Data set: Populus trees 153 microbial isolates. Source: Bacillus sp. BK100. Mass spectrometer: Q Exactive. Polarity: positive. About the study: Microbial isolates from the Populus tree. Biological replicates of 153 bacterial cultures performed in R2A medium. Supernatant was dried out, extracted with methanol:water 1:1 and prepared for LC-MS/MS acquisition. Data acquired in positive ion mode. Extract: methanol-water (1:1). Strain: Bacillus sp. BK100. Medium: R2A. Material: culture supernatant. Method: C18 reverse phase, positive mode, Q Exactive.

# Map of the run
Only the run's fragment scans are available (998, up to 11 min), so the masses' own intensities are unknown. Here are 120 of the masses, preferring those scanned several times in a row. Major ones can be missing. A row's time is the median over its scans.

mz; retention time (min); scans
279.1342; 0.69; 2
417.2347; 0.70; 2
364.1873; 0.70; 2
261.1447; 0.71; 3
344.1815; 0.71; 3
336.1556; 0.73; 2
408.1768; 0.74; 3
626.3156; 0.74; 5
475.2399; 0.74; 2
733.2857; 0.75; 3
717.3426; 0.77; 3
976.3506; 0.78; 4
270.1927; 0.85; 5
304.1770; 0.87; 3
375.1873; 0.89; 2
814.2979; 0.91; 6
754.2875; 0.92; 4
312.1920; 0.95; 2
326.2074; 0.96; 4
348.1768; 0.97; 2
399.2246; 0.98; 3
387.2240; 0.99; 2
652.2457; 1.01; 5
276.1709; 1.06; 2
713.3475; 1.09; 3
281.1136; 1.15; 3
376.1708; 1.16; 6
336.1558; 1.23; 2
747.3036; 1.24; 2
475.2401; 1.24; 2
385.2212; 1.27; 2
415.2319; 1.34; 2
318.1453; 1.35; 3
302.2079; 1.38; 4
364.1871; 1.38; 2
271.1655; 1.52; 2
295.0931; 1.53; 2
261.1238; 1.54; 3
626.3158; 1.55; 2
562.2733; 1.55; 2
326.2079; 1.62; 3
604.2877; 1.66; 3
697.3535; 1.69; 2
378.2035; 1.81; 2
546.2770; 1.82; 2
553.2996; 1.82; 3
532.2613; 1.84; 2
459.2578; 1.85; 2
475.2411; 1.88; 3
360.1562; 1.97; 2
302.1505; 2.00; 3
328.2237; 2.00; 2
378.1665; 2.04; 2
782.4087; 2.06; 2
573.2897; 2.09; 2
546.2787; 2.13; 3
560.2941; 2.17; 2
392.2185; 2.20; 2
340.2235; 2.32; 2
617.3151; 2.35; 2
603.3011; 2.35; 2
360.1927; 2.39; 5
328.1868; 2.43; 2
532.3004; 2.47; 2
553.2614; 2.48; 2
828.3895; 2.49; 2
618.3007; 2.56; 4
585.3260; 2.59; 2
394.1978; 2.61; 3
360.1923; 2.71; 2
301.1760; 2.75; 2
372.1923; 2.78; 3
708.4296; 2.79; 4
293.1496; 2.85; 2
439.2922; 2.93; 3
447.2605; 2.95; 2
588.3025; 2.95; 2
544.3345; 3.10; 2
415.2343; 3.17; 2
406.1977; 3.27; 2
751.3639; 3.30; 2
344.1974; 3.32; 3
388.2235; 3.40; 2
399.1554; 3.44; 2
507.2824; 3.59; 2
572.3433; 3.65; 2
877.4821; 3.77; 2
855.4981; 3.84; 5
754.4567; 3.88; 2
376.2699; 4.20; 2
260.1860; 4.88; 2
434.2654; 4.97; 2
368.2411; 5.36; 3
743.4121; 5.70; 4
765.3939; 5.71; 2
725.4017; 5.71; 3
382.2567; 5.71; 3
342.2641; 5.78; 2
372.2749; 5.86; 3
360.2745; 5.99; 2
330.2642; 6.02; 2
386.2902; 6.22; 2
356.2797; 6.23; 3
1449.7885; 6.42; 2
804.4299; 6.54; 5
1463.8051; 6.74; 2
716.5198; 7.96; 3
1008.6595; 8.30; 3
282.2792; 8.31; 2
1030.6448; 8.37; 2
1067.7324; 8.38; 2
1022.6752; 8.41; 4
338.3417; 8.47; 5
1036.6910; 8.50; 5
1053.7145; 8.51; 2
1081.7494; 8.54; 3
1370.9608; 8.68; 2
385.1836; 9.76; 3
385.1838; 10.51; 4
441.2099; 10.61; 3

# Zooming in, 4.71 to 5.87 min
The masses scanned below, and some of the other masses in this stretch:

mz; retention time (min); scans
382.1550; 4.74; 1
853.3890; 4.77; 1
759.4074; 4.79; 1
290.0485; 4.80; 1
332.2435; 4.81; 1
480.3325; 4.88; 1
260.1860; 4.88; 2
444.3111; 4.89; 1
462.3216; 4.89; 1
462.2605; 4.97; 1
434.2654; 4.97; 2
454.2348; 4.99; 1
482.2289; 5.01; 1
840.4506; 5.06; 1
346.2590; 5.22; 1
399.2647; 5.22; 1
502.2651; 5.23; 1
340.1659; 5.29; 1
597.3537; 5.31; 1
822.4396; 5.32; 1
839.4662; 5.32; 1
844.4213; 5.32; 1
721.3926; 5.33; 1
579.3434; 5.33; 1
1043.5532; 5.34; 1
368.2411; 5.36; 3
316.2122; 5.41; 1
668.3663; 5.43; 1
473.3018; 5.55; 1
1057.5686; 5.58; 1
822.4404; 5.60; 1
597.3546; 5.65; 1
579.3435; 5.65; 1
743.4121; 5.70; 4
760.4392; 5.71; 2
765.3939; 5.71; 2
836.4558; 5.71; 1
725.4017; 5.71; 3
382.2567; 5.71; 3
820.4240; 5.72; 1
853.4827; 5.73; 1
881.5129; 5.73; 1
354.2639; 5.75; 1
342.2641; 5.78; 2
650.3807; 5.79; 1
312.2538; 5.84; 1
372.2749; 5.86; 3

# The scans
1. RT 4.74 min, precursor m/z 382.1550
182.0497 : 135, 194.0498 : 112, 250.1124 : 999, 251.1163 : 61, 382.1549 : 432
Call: [M+H]+ of C16H23N5O4S, probably CSc1nc(NCC=C(C)C)c2ncn(C3OC(CO)C(O)C3O)c2n1. Estimated probability 0.74.
Chance of each structure for C16H23N5O4S [M+H]+: CSc1nc(NCC=C(C)C)c2ncn(C3OC(CO)C(O)C3O)c2n1 74%; not listed 26%
Peak assignments: 382.1549 C16H24N5O4S+ (precursor); 250.1124 C11H16N5S+ (*n1cnc2c(NCC=C(C)C)nc(SC)nc21); 194.0498 C7H8N5S+; 182.0497 C6H8N5S+

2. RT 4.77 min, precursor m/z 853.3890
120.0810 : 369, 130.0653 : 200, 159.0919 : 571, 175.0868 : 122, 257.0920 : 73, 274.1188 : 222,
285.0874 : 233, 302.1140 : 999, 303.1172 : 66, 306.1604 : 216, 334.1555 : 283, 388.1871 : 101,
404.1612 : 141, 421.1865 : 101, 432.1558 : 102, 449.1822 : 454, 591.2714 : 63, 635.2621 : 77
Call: C44H53N8O10+; most likely C44H52N8O10 as [M+H]+. No structure assigned. Estimated probability 0.99. Likely class: Polypeptides.
Peak assignments: 388.1871 C20H26N3O5+; 334.1555 C20H20N3O2+; 306.1604 C19H20N3O+; 302.1140 C15H16N3O4+; 285.0874 C15H13N2O4+; 274.1188 C14H16N3O3+; 257.0920 C14H13N2O3+; 175.0868 C10H11N2O+; 159.0919 C10H11N2+; 130.0653 C9H8N+

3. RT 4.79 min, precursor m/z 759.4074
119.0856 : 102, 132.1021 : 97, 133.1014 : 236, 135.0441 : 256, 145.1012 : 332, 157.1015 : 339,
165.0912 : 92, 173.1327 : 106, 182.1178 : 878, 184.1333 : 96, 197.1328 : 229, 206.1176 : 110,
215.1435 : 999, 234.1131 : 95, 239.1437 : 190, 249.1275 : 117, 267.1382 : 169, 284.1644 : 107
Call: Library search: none. Candidate ion formulas, none certain: C40H59N2O12+ 0.27. By mass alone: 173.1327 C13H17+, 165.0912 C10H13O2+, 157.1015 C12H13+, 145.1012 C11H13+, 133.1014 C10H13+, 132.1021 C6H14NO2+, 119.0856 C9H11+.

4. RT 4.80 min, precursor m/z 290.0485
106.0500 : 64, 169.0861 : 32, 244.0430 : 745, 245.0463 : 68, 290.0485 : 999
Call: C14H12NO4S+; most likely C14H11NO4S as [M+H]+. No structure assigned. Estimated probability 0.84.
Peak assignments: 290.0485 C14H12NO4S+ (precursor); 244.0430 C13H10NO2S+ loss of CH2O2

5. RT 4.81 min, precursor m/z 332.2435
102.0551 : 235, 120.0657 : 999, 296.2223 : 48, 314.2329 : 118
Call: C17H34NO5+; most likely C17H33NO5 as [M+H]+. No structure assigned. Estimated probability 0.99.
Chance of each structure for C17H33NO5 [M+H]+: CCCCCCCCCCC(O)CC(=O)NC(C(=O)O)C(C)O (in silico) 6%; CC(O)C(NC(=O)CCCCCCCCCCCCO)C(=O)O (in silico) 3%; 4-hydroxy-2-(3-hydroxytridecanoylamino)butanoic acid, CCCCCCCCCCC(O)CC(=O)NC(CCO)C(=O)O (in silico) 3%; not listed 88%
Peak assignments: 314.2329 C17H32NO4+ loss of H2O; 296.2223 C17H30NO3+ loss of 2 H2O; 102.0551 C4H8NO2+

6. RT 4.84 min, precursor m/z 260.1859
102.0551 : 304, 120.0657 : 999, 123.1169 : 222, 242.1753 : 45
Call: The ion is C13H26NO4+. Estimated probability 1.00.
Peak assignments: 242.1753 C13H24NO3+ loss of H2O; 123.1169 C9H15+; 102.0551 C4H8NO2+

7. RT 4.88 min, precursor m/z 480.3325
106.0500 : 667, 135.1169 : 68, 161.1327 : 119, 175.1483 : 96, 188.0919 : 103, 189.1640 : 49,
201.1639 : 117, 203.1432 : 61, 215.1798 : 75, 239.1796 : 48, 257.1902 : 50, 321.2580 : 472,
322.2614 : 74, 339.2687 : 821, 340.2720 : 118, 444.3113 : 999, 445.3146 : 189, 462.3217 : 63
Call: C27H46NO6+; most likely C27H45NO6 as [M+H]+. No structure assigned. Estimated probability 0.97.
Peak assignments: 462.3217 C27H44NO5+ loss of H2O; 444.3113 C27H42NO4+ loss of 2 H2O; 339.2687 C24H35O+; 321.2580 C24H33+; 257.1902 C18H25O+; 239.1796 C18H23+; 215.1798 C16H23+; 203.1432 C14H19O+; 201.1639 C15H21+; 189.1640 C14H21+; 188.0919 C8H14NO4+; 175.1483 C13H19+; 161.1327 C12H17+; 135.1169 C10H15+; 106.0500 C3H8NO3+

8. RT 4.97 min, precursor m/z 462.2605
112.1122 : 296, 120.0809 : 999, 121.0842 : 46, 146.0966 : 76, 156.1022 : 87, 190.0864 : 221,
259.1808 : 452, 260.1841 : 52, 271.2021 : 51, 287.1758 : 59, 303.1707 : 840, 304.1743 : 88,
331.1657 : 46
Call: C24H36N3O6+; most likely C24H35N3O6 as [M+H]+. No structure assigned. Estimated probability 0.87.
Peak assignments: 331.1657 C18H23N2O4+; 303.1707 C17H23N2O3+; 287.1758 C17H23N2O2+; 271.2021 C14H27N2O3+; 259.1808 C16H23N2O+; 190.0864 C11H12NO2+; 156.1022 C8H14NO2+; 146.0966 C10H12N+; 112.1122 C7H14N+

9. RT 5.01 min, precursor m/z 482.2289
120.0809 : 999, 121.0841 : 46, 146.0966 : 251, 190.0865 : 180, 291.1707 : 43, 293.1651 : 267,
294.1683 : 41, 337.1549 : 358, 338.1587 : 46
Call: C26H32N3O6+; most likely C26H31N3O6 as [M+H]+. No structure assigned. Estimated probability 0.87.
Peak assignments: 337.1549 C20H21N2O3+; 293.1651 C19H21N2O+; 291.1707 C16H23N2O3+; 190.0865 C11H12NO2+; 146.0966 C10H12N+

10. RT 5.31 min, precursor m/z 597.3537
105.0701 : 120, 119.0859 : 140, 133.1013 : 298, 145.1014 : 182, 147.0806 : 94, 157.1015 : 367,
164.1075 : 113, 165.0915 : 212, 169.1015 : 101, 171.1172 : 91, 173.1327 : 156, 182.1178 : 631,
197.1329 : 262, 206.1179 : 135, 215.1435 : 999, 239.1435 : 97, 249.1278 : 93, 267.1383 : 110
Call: Tentative composition C34H49N2O7+. Estimated probability 0.63.
Peak assignments: 267.1383 C18H19O2+; 249.1278 C18H17O+; 239.1435 C17H19O+; 215.1435 C15H19O+; 206.1179 C12H16NO2+; 197.1329 C15H17+; 182.1178 C10H16NO2+; 173.1327 C13H17+; 171.1172 C13H15+; 169.1015 C13H13+; 165.0915 C10H13O2+; 164.1075 C10H14NO+; 157.1015 C12H13+; 147.0806 C10H11O+; 145.1014 C11H13+; 133.1013 C10H13+; 119.0859 C9H11+; 105.0701 C8H9+

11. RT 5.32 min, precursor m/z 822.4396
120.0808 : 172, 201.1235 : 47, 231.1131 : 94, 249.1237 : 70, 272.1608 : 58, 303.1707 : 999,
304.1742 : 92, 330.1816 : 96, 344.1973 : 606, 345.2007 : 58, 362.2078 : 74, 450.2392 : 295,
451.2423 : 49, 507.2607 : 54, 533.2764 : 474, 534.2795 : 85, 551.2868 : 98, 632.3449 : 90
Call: [M+H]+ of C42H59N7O10; a weak lead is Nobilamide A, CC=C(NC(=O)C(C)NC(=O)C(NC(=O)C(NC(=O)C(Cc1ccccc1)NC(=O)C(CC(C)C)NC(=O)C(Cc1ccccc1)NC(C)=O)C(C)O)C(C)C)C(=O)O or something close to it. Estimated probability 0.52.
Chance of each structure for C42H59N7O10 [M+H]+: Nobilamide A, CC=C(NC(=O)C(C)NC(=O)C(NC(=O)C(NC(=O)C(Cc1ccccc1)NC(=O)C(CC(C)C)NC(=O)C(Cc1ccccc1)NC(C)=O)C(C)O)C(C)C)C(=O)O 36%; not listed 64%
Peak assignments: 362.2078 C19H28N3O4+; 344.1973 C19H26N3O3+; 330.1816 C18H24N3O3+; 303.1707 C17H23N2O3+; 272.1608 C12H22N3O4+; 249.1237 C13H17N2O3+; 231.1131 C13H15N2O2+; 201.1235 C9H17N2O3+

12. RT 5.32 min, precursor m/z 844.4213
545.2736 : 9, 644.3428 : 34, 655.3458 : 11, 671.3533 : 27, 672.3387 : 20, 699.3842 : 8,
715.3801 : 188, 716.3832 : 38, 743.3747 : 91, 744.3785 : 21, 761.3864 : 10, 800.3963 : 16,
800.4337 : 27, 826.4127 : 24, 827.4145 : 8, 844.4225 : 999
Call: Elutes with scan 11, and together they fit one molecule, C42H59N7O10, as [M+H]+ there and [M+Na]+ here. That would make the ion C42H59N7NaO10+.
Chance of each structure for C42H59N7O10 [M+Na]+: Nobilamide A, CC=C(NC(=O)C(C)NC(=O)C(NC(=O)C(NC(=O)C(Cc1ccccc1)NC(=O)C(CC(C)C)NC(=O)C(Cc1ccccc1)NC(C)=O)C(C)O)C(C)C)C(=O)O 43%; not listed 57%
Peak assignments: 844.4225 C42H59N7NaO10+ (precursor); 826.4127 C42H57N7NaO9+ loss of H2O; 800.4337 C41H59N7NaO8+ loss of CO2; 715.3801 C37H52N6NaO7+

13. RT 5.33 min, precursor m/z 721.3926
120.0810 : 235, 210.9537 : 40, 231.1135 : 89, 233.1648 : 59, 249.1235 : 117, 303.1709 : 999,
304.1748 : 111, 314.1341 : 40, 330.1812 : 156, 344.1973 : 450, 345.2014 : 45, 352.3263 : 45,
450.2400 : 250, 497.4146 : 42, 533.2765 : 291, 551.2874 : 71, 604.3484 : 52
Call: C38H53N6O8+; most likely C38H52N6O8 as [M+H]+. No structure assigned. Estimated probability 0.84. Likely class: Carboxylic acids and derivatives.
Chance of each structure: CC=C(NC(=O)C(Cc1ccccc1)NC(=O)C(CC(C)C)NC(=O)C(Cc1ccccc1)NC(C)=O)C(=O)NC(C(=O)NC(C)C(=O)O)C(C)C as [M+H]+ (in silico) 15%; Nobilamide C, CC(=O)NC(Cc1ccccc1)C(=O)NC(CC(C)C)C(=O)NC(Cc1ccccc1)C(=O)NC(C(=O)NC(C(=O)NC(C)C(=O)O)C(C)C)C(C)O as [M+H-H2O]+ 9%; not listed 76%
Peak assignments: 604.3484 C34H46N5O5+; 551.2874 C30H39N4O6+; 533.2765 C30H37N4O5+; 450.2400 C26H32N3O4+; 344.1973 C19H26N3O3+; 330.1812 C18H24N3O3+; 314.1341 C13H20N3O6+; 303.1709 C17H23N2O3+; 249.1235 C13H17N2O3+; 233.1648 C14H21N2O+; 231.1135 C13H15N2O2+

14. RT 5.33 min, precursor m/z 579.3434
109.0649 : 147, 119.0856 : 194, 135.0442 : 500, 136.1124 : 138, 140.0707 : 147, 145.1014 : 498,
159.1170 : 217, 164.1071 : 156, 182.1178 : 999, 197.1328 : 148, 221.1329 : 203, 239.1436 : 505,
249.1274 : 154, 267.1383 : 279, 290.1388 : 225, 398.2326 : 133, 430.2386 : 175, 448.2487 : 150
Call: Tentative composition C34H47N2O6+. Estimated probability 0.81.
Peak assignments: 448.2487 C28H34NO4+; 430.2386 C28H32NO3+; 398.2326 C24H32NO4+; 290.1388 C16H20NO4+; 267.1383 C18H19O2+; 249.1274 C18H17O+; 239.1436 C17H19O+; 221.1329 C17H17+; 197.1328 C15H17+; 182.1178 C10H16NO2+; 164.1071 C10H14NO+; 159.1170 C12H15+; 145.1014 C11H13+; 140.0707 C7H10NO2+; 136.1124 C9H14N+; 135.0442 C8H7O2+; 119.0856 C9H11+; 109.0649 C7H9O+

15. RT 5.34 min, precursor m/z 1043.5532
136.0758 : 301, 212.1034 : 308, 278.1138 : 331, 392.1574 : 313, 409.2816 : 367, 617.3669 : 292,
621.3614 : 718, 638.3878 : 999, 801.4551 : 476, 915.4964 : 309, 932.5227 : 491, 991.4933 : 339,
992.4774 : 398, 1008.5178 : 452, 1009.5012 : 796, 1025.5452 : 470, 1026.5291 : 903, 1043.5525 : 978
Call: [M+H]+ of C48H74N12O14; a weak lead is epichlicin, CCCCCCCCCCCC1CC(=O)NC(CC(N)=O)C(=O)NC(Cc2ccc(O)cc2)C(=O)NC(CC(N)=O)C(=O)NC(CCC(N)=O)C(=O)NC(CO)C(=O)NC(CC(N)=O)C(=O)N2CCCC2C(=O)N1 or something close to it. Estimated probability 0.51.
Peak assignments: 1043.5525 C48H75N12O14+ (precursor); 1026.5291 C48H72N11O14+ loss of NH3; 1025.5452 C48H73N12O13+ loss of H2O; 1008.5178 C48H70N11O13+ loss of H2O + NH3; 278.1138 C13H16N3O4+; 212.1034 C9H14N3O3+; 136.0758 C8H10NO+

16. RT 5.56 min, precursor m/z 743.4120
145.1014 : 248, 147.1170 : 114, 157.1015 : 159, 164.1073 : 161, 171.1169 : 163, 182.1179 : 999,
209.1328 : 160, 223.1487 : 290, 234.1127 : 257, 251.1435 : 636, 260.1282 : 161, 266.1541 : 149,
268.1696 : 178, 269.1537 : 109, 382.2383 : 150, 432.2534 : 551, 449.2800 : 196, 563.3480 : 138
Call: [M+H]+ of C40H58N2O11; a weak lead is CC(C=CC=CC=CCNC(=O)C(CC(C)C)OC1OC(CO)C(O)C(O)C1O)=CC=CC=C(C)C(O)CC(=O)NC(C)=CC=CC=CC(C)C(=O)O or something close to it. Estimated probability 0.52.
Chance of each structure for C40H58N2O11 [M+H]+: CC(C=CC=CC=CCNC(=O)C(CC(C)C)OC1OC(CO)C(O)C(O)C1O)=CC=CC=C(C)C(O)CC(=O)NC(C)=CC=CC=CC(C)C(=O)O 35%; CC(C=CC=CC=CCNC(=O)C(O)CC(C)C)=CC=CC=C(C)C(O)CC(=O)NC(C)=CC=CC=CC(C)C(=O)OC1OC(CO)C(O)C(O)C1O 8%; not listed 57%
Peak assignments: 563.3480 C34H47N2O5+; 449.2800 C28H37N2O3+; 432.2534 C28H34NO3+; 382.2383 C24H32NO3+; 269.1537 C18H21O2+; 268.1696 C18H22NO+; 266.1541 C18H20NO+; 260.1282 C15H18NO3+; 251.1435 C18H19O+; 234.1127 C13H16NO3+; 223.1487 C17H19+; 209.1328 C16H17+; 182.1179 C10H16NO2+; 171.1169 C13H15+; 164.1073 C10H14NO+; 157.1015 C12H13+; 147.1170 C11H15+; 145.1014 C11H13+

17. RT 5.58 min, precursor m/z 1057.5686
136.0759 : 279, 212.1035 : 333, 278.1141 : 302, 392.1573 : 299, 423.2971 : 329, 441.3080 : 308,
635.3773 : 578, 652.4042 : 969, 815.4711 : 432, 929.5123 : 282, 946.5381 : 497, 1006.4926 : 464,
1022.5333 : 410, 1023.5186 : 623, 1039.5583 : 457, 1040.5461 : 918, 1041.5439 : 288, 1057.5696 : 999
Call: [M+H]+ of C49H76N12O14; a weak lead is C-15 iturin A, CCC(C)CCCCCCCCC1CC(=O)NC(CC(N)=O)C(=O)NC(Cc2ccc(O)cc2)C(=O)NC(CC(N)=O)C(=O)NC(CCC(N)=O)C(=O)N2CCCC2C(=O)NC(CC(N)=O)C(=O)NC(CO)C(=O)N1 or something close to it. Estimated probability 0.51.
Peak assignments: 1057.5696 C49H77N12O14+ (precursor); 1039.5583 C49H75N12O13+ loss of H2O; 1022.5333 C49H72N11O13+ loss of H2O + NH3; 278.1141 C13H16N3O4+; 212.1035 C9H14N3O3+; 136.0759 C8H10NO+

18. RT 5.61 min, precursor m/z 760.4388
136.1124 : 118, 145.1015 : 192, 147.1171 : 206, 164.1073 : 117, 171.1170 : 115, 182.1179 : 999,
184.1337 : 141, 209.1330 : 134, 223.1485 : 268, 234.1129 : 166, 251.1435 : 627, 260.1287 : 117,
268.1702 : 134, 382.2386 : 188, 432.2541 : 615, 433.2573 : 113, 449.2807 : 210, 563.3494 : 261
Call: Comes out with scan 16, and together they fit one molecule, C40H58N2O11, as [M+H]+ there and [M+NH4]+ here. [M+NH4]+ of C40H58N2O11; a weak lead is CC(C=CC=CC=CCNC(=O)C(CC(C)C)OC1OC(CO)C(O)C(O)C1O)=CC=CC=C(C)C(O)CC(=O)NC(C)=CC=CC=CC(C)C(=O)O or something close to it. Estimated probability 0.51.
Chance of each structure for C40H58N2O11 [M+NH4]+: CC(C=CC=CC=CCNC(=O)C(CC(C)C)OC1OC(CO)C(O)C(O)C1O)=CC=CC=C(C)C(O)CC(=O)NC(C)=CC=CC=CC(C)C(=O)O 10%; not listed 90%
Peak assignments: 563.3494 C34H47N2O5+; 449.2807 C28H37N2O3+; 432.2541 C28H34NO3+; 382.2386 C24H32NO3+; 268.1702 C18H22NO+; 260.1287 C15H18NO3+; 251.1435 C18H19O+; 234.1129 C13H16NO3+; 223.1485 C17H19+; 209.1330 C16H17+; 184.1337 C10H18NO2+; 182.1179 C10H16NO2+; 171.1170 C13H15+; 164.1073 C10H14NO+; 147.1171 C11H15+; 145.1015 C11H13+; 136.1124 C9H14N+

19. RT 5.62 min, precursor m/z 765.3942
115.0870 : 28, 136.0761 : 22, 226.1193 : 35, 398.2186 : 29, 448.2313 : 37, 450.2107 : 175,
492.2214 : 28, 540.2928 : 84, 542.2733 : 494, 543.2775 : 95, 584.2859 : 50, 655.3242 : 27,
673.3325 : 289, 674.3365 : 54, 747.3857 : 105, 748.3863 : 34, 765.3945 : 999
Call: Comes out with scan 16, and the two masses fit one molecule, C40H58N2O11, as [M+H]+ there and [M+Na]+ here. So this ion is probably C40H58N2NaO11+.
Peak assignments: 765.3945 C40H58N2NaO11+ (precursor); 747.3857 C40H56N2NaO10+ loss of H2O; 584.2859 C32H42NO9+; 542.2733 C28H41NNaO8+; 540.2928 C29H43NNaO7+; 492.2214 C23H35NNaO9+; 450.2107 C21H33NNaO8+; 448.2313 C22H35NNaO7+; 398.2186 C20H32NO7+; 136.0761 C8H10NO+; 115.0870 C5H11N2O+

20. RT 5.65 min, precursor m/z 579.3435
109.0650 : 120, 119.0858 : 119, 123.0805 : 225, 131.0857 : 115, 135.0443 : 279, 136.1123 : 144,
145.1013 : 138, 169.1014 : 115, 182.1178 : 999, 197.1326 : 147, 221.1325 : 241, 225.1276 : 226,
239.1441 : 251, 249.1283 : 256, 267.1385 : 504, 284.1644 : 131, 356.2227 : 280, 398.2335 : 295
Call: Tentative composition C34H47N2O6+. Estimated probability 0.81.
Peak assignments: 398.2335 C24H32NO4+; 356.2227 C22H30NO3+; 284.1644 C18H22NO2+; 267.1385 C18H19O2+; 249.1283 C18H17O+; 239.1441 C17H19O+; 225.1276 C16H17O+; 221.1325 C17H17+; 197.1326 C15H17+; 182.1178 C10H16NO2+; 169.1014 C13H13+; 145.1013 C11H13+; 136.1123 C9H14N+; 135.0443 C8H7O2+; 131.0857 C10H11+; 123.0805 C8H11O+; 119.0858 C9H11+; 109.0650 C7H9O+

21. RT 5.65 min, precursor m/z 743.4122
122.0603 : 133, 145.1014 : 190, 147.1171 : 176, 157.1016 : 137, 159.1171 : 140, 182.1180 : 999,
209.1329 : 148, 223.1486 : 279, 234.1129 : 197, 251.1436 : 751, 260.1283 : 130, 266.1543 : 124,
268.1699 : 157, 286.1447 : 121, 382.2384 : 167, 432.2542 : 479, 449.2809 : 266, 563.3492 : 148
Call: [M+H]+ of C40H58N2O11; a weak lead is CC(C=CC=CC=CCNC(=O)C(CC(C)C)OC1OC(CO)C(O)C(O)C1O)=CC=CC=C(C)C(O)CC(=O)NC(C)=CC=CC=CC(C)C(=O)O or something close to it. Estimated probability 0.52.
Chance of each structure for C40H58N2O11 [M+H]+: CC(C=CC=CC=CCNC(=O)C(CC(C)C)OC1OC(CO)C(O)C(O)C1O)=CC=CC=C(C)C(O)CC(=O)NC(C)=CC=CC=CC(C)C(=O)O 35%; CC(C=CC=CC=CCNC(=O)C(O)CC(C)C)=CC=CC=C(C)C(O)CC(=O)NC(C)=CC=CC=CC(C)C(=O)OC1OC(CO)C(O)C(O)C1O 8%; not listed 57%
Peak assignments: 563.3492 C34H47N2O5+; 449.2809 C28H37N2O3+; 432.2542 C28H34NO3+; 382.2384 C24H32NO3+; 286.1447 C17H20NO3+; 268.1699 C18H22NO+; 266.1543 C18H20NO+; 260.1283 C15H18NO3+; 251.1436 C18H19O+; 234.1129 C13H16NO3+; 223.1486 C17H19+; 209.1329 C16H17+; 182.1180 C10H16NO2+; 159.1171 C12H15+; 157.1016 C12H13+; 147.1171 C11H15+; 145.1014 C11H13+; 122.0603 C7H8NO+

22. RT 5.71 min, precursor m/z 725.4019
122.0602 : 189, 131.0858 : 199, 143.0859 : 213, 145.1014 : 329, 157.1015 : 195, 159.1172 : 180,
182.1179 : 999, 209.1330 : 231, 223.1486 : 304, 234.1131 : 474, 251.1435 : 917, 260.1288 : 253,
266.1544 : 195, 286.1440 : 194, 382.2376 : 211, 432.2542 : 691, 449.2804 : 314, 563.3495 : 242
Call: Appears at about the same time as scan 16, and the two masses fit one molecule, C40H58N2O11, as [M+H]+ there and [M+H-H2O]+ here. So this ion is probably C40H57N2O10+.
Peak assignments: 563.3495 C34H47N2O5+; 449.2804 C28H37N2O3+; 432.2542 C28H34NO3+; 382.2376 C24H32NO3+; 286.1440 C17H20NO3+; 266.1544 C18H20NO+; 260.1288 C15H18NO3+; 251.1435 C18H19O+; 234.1131 C13H16NO3+; 223.1486 C17H19+; 209.1330 C16H17+; 182.1179 C10H16NO2+; 159.1172 C12H15+; 157.1015 C12H13+; 145.1014 C11H13+; 143.0859 C11H11+; 131.0858 C10H11+; 122.0602 C7H8NO+

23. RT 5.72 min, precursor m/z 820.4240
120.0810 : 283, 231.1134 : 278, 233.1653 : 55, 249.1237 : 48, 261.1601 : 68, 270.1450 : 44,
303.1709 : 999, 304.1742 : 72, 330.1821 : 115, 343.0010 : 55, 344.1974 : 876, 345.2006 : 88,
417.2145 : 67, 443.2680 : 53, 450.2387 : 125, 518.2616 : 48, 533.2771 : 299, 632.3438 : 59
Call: C42H58N7O10+; most likely C42H57N7O10 as [M+H]+. No structure assigned. Estimated probability 0.72.
Peak assignments: 533.2771 C30H37N4O5+; 518.2616 C25H36N5O7+; 450.2387 C26H32N3O4+; 417.2145 C21H29N4O5+; 344.1974 C19H26N3O3+; 330.1821 C18H24N3O3+; 303.1709 C17H23N2O3+; 270.1450 C12H20N3O4+; 261.1601 C15H21N2O2+; 249.1237 C13H17N2O3+; 233.1653 C14H21N2O+; 231.1134 C13H15N2O2+

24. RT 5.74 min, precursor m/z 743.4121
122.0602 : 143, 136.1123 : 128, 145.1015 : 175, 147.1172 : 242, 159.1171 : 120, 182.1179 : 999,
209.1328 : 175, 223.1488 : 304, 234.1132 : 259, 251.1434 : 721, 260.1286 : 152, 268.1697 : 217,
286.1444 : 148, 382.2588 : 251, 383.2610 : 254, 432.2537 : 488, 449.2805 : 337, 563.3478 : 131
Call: [M+H]+ of C40H58N2O11; a weak lead is CC(C=CC=CC=CCNC(=O)C(CC(C)C)OC1OC(CO)C(O)C(O)C1O)=CC=CC=C(C)C(O)CC(=O)NC(C)=CC=CC=CC(C)C(=O)O or something close to it. Estimated probability 0.52.
Chance of each structure for C40H58N2O11 [M+H]+: CC(C=CC=CC=CCNC(=O)C(CC(C)C)OC1OC(CO)C(O)C(O)C1O)=CC=CC=C(C)C(O)CC(=O)NC(C)=CC=CC=CC(C)C(=O)O 35%; CC(C=CC=CC=CCNC(=O)C(O)CC(C)C)=CC=CC=C(C)C(O)CC(=O)NC(C)=CC=CC=CC(C)C(=O)OC1OC(CO)C(O)C(O)C1O 8%; not listed 57%
Peak assignments: 563.3478 C34H47N2O5+; 449.2805 C28H37N2O3+; 432.2537 C28H34NO3+; 383.2610 C28H33N+•; 382.2588 C21H36NO5+; 286.1444 C17H20NO3+; 268.1697 C18H22NO+; 260.1286 C15H18NO3+; 251.1434 C18H19O+; 234.1132 C13H16NO3+; 223.1488 C17H19+; 209.1328 C16H17+; 182.1179 C10H16NO2+; 159.1171 C12H15+; 147.1172 C11H15+; 145.1015 C11H13+; 136.1123 C9H14N+; 122.0602 C7H8NO+

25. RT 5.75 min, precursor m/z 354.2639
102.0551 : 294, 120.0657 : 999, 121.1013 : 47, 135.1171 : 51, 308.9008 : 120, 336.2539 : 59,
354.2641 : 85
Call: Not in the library, but it fragments like FA 14:1 amide of threonine offset by +26.0157 = +C2H2. So [M+H]+ of C20H35NO4. The formula is firmer than the structure.
Peak assignments: 354.2641 C20H36NO4+ (precursor); 336.2539 C20H34NO3+ loss of H2O; 135.1171 C10H15+; 121.1013 C9H13+; 102.0551 C4H8NO2+

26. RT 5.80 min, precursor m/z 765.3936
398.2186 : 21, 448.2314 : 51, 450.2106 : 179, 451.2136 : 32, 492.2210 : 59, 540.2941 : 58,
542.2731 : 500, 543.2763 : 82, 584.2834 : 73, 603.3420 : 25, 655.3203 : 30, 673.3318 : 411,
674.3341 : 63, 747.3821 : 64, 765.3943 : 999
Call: This mass peaks at the same time as that of scan 16, and together they fit one molecule, C40H58N2O11, as [M+H]+ there and [M+Na]+ here. That would make the ion C40H58N2NaO11+.
Peak assignments: 765.3943 C40H58N2NaO11+ (precursor); 747.3821 C40H56N2NaO10+ loss of H2O; 655.3203 C33H48N2NaO10+; 603.3420 C34H48N2NaO6+; 584.2834 C30H43NNaO9+; 542.2731 C28H41NNaO8+; 540.2941 C29H43NNaO7+; 492.2210 C23H35NNaO9+; 450.2106 C21H33NNaO8+; 448.2314 C22H35NNaO7+; 398.2186 C20H32NO7+

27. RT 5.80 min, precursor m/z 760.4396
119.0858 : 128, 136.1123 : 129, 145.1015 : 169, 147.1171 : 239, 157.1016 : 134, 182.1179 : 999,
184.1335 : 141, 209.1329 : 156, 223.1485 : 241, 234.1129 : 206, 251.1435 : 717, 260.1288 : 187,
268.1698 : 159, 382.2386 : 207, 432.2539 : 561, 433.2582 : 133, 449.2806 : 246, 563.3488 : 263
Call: This mass peaks at the same time as that of scan 16, and together they fit one molecule, C40H58N2O11, as [M+H]+ there and [M+NH4]+ here. [M+NH4]+ of C40H58N2O11; a weak lead is CC(C=CC=CC=CCNC(=O)C(CC(C)C)OC1OC(CO)C(O)C(O)C1O)=CC=CC=C(C)C(O)CC(=O)NC(C)=CC=CC=CC(C)C(=O)O or something close to it. Estimated probability 0.51.
Chance of each structure for C40H58N2O11 [M+NH4]+: CC(C=CC=CC=CCNC(=O)C(CC(C)C)OC1OC(CO)C(O)C(O)C1O)=CC=CC=C(C)C(O)CC(=O)NC(C)=CC=CC=CC(C)C(=O)O 10%; not listed 90%
Peak assignments: 563.3488 C34H47N2O5+; 449.2806 C28H37N2O3+; 432.2539 C28H34NO3+; 382.2386 C24H32NO3+; 268.1698 C18H22NO+; 260.1288 C15H18NO3+; 251.1435 C18H19O+; 234.1129 C13H16NO3+; 223.1485 C17H19+; 209.1329 C16H17+; 184.1335 C10H18NO2+; 182.1179 C10H16NO2+; 157.1016 C12H13+; 147.1171 C11H15+; 145.1015 C11H13+; 136.1123 C9H14N+; 119.0858 C9H11+

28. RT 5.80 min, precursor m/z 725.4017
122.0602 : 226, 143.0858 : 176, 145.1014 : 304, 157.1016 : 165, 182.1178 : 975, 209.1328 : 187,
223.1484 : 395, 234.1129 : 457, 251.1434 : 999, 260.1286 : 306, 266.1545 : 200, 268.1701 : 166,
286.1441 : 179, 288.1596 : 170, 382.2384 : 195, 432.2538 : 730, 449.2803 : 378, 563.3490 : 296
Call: This mass peaks at the same time as that of scan 16, and the two masses fit one molecule, C40H58N2O11, as [M+H]+ there and [M+H-H2O]+ here. That would make the ion C40H57N2O10+.
Peak assignments: 563.3490 C34H47N2O5+; 449.2803 C28H37N2O3+; 432.2538 C28H34NO3+; 382.2384 C24H32NO3+; 288.1596 C17H22NO3+; 286.1441 C17H20NO3+; 268.1701 C18H22NO+; 266.1545 C18H20NO+; 260.1286 C15H18NO3+; 251.1434 C18H19O+; 234.1129 C13H16NO3+; 223.1484 C17H19+; 209.1328 C16H17+; 182.1178 C10H16NO2+; 157.1016 C12H13+; 145.1014 C11H13+; 143.0858 C11H11+; 122.0602 C7H8NO+

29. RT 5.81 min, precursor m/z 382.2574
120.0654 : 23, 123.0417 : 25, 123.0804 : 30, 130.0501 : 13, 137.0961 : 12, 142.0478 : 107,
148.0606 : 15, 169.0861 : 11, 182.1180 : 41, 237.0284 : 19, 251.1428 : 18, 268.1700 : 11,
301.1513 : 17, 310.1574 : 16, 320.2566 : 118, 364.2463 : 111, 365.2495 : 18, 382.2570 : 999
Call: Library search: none. No formula scored well. Losses from the precursor: H2O to 364.2463. By mass alone: 148.0606 C5H10NO4+, 137.0961 C9H13O+, 130.0501 C5H8NO3+, 123.0804 C8H11O+.

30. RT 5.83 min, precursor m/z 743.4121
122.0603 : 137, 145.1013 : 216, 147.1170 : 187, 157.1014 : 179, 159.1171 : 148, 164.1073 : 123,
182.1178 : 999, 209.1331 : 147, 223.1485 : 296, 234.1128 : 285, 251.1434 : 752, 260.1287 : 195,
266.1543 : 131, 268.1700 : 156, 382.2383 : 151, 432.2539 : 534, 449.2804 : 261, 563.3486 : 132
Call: [M+H]+ of C40H58N2O11; a weak lead is CC(C=CC=CC=CCNC(=O)C(CC(C)C)OC1OC(CO)C(O)C(O)C1O)=CC=CC=C(C)C(O)CC(=O)NC(C)=CC=CC=CC(C)C(=O)O or something close to it. Estimated probability 0.52.
Chance of each structure for C40H58N2O11 [M+H]+: CC(C=CC=CC=CCNC(=O)C(CC(C)C)OC1OC(CO)C(O)C(O)C1O)=CC=CC=C(C)C(O)CC(=O)NC(C)=CC=CC=CC(C)C(=O)O 35%; CC(C=CC=CC=CCNC(=O)C(O)CC(C)C)=CC=CC=C(C)C(O)CC(=O)NC(C)=CC=CC=CC(C)C(=O)OC1OC(CO)C(O)C(O)C1O 8%; not listed 57%
Peak assignments: 563.3486 C34H47N2O5+; 449.2804 C28H37N2O3+; 432.2539 C28H34NO3+; 382.2383 C24H32NO3+; 268.1700 C18H22NO+; 266.1543 C18H20NO+; 260.1287 C15H18NO3+; 251.1434 C18H19O+; 234.1128 C13H16NO3+; 223.1485 C17H19+; 209.1331 C16H17+; 182.1178 C10H16NO2+; 164.1073 C10H14NO+; 159.1171 C12H15+; 157.1014 C12H13+; 147.1170 C11H15+; 145.1013 C11H13+; 122.0603 C7H8NO+

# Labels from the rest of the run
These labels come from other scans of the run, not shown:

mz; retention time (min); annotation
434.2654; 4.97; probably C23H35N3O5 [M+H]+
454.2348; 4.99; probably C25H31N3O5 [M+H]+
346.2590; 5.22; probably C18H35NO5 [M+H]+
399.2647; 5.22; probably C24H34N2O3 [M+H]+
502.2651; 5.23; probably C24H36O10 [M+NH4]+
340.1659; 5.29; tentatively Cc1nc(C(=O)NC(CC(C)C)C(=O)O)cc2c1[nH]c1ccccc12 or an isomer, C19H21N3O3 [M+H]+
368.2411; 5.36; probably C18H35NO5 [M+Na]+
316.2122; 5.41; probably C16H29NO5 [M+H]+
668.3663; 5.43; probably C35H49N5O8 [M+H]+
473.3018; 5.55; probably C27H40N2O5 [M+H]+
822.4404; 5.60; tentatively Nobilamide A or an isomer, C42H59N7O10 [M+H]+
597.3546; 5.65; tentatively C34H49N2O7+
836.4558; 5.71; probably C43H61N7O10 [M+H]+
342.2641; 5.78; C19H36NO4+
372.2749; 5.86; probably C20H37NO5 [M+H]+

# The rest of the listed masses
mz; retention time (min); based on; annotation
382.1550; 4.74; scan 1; likely CSc1nc(NCC=C(C)C)c2ncn(C3OC(CO)C(O)C3O)c2n1, C16H23N5O4S [M+H]+
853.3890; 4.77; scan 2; probably C44H52N8O10 [M+H]+
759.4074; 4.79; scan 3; unassigned
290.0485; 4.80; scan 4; probably C14H11NO4S [M+H]+
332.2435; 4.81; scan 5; probably C17H33NO5 [M+H]+
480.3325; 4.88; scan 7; probably C27H45NO6 [M+H]+
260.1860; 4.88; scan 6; C13H26NO4+
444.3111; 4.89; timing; probably [M+H-2H2O]+ of the molecule that gives 480.3325 (C27H45NO6)
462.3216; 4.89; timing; probably [M+H-H2O]+ of the molecule that gives 480.3325 (C27H45NO6)
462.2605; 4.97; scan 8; probably C24H35N3O6 [M+H]+
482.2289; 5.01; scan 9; probably C26H31N3O6 [M+H]+
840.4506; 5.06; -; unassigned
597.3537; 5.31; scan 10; tentatively C34H49N2O7+
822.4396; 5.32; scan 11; tentatively Nobilamide A or an isomer, C42H59N7O10 [M+H]+
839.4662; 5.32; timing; probably [M+NH4]+ of the molecule that gives 822.4396 (tentatively Nobilamide A or an isomer)
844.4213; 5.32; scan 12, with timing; probably [M+Na]+ of the molecule that gives 822.4396 (tentatively Nobilamide A or an isomer)
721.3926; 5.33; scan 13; probably C38H52N6O8 [M+H]+
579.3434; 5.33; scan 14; tentatively C34H47N2O6+
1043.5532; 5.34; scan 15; tentatively epichlicin or an isomer, C48H74N12O14 [M+H]+
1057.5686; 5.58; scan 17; tentatively C-15 iturin A or an isomer, C49H76N12O14 [M+H]+
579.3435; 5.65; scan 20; tentatively C34H47N2O6+
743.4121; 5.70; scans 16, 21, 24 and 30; tentatively CC(C=CC=CC=CCNC(=O)C(CC(C)C)OC1OC(CO)C(O)C(O)C1O)=CC=CC=C(C)C(O)CC(=O)NC(C)=CC=CC=CC(C)C(=O)O or an isomer, C40H58N2O11 [M+H]+
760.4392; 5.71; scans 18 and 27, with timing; probably [M+NH4]+ of the molecule that gives 743.4121 (C40H58N2O11)
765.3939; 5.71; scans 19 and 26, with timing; probably [M+Na]+ of the molecule that gives 743.4121 (C40H58N2O11)
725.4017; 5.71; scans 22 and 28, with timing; probably [M+H-H2O]+ of the molecule that gives 743.4121 (C40H58N2O11)
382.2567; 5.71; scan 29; unassigned
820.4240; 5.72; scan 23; probably C42H57N7O10 [M+H]+
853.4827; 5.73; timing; probably [M+NH4]+ of the molecule that gives 836.4558 (C43H61N7O10)
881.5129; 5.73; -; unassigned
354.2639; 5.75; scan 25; probably C20H35NO4 [M+H]+
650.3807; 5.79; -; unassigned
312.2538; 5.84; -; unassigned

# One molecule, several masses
- At 4.88 min, 3 masses probably come from one molecule, C27H45NO6: 480.3325 [M+H]+, 462.3216 [M+H-H2O]+ and 444.3111 [M+H-2H2O]+.
- At 5.32 min, 3 masses probably come from one molecule, tentatively Nobilamide A or an isomer (C42H59N7O10): 822.4396 [M+H]+, 844.4213 [M+Na]+ and 839.4662 [M+NH4]+.
- At 5.70 min, 4 masses probably come from one molecule, tentatively CC(C=CC=CC=CCNC(=O)C(CC(C)C)OC1OC(CO)C(O)C(O)C1O)=CC=CC=C(C)C(O)CC(=O)NC(C)=CC=CC=CC(C)C(=O)O or an isomer (C40H58N2O11): 743.4121 [M+H]+, 765.3939 [M+Na]+, 760.4392 [M+NH4]+ and 725.4017 [M+H-H2O]+.
- At 5.71 min, 2 masses probably come from one molecule, C43H61N7O10: 836.4558 [M+H]+ and 853.4827 [M+NH4]+.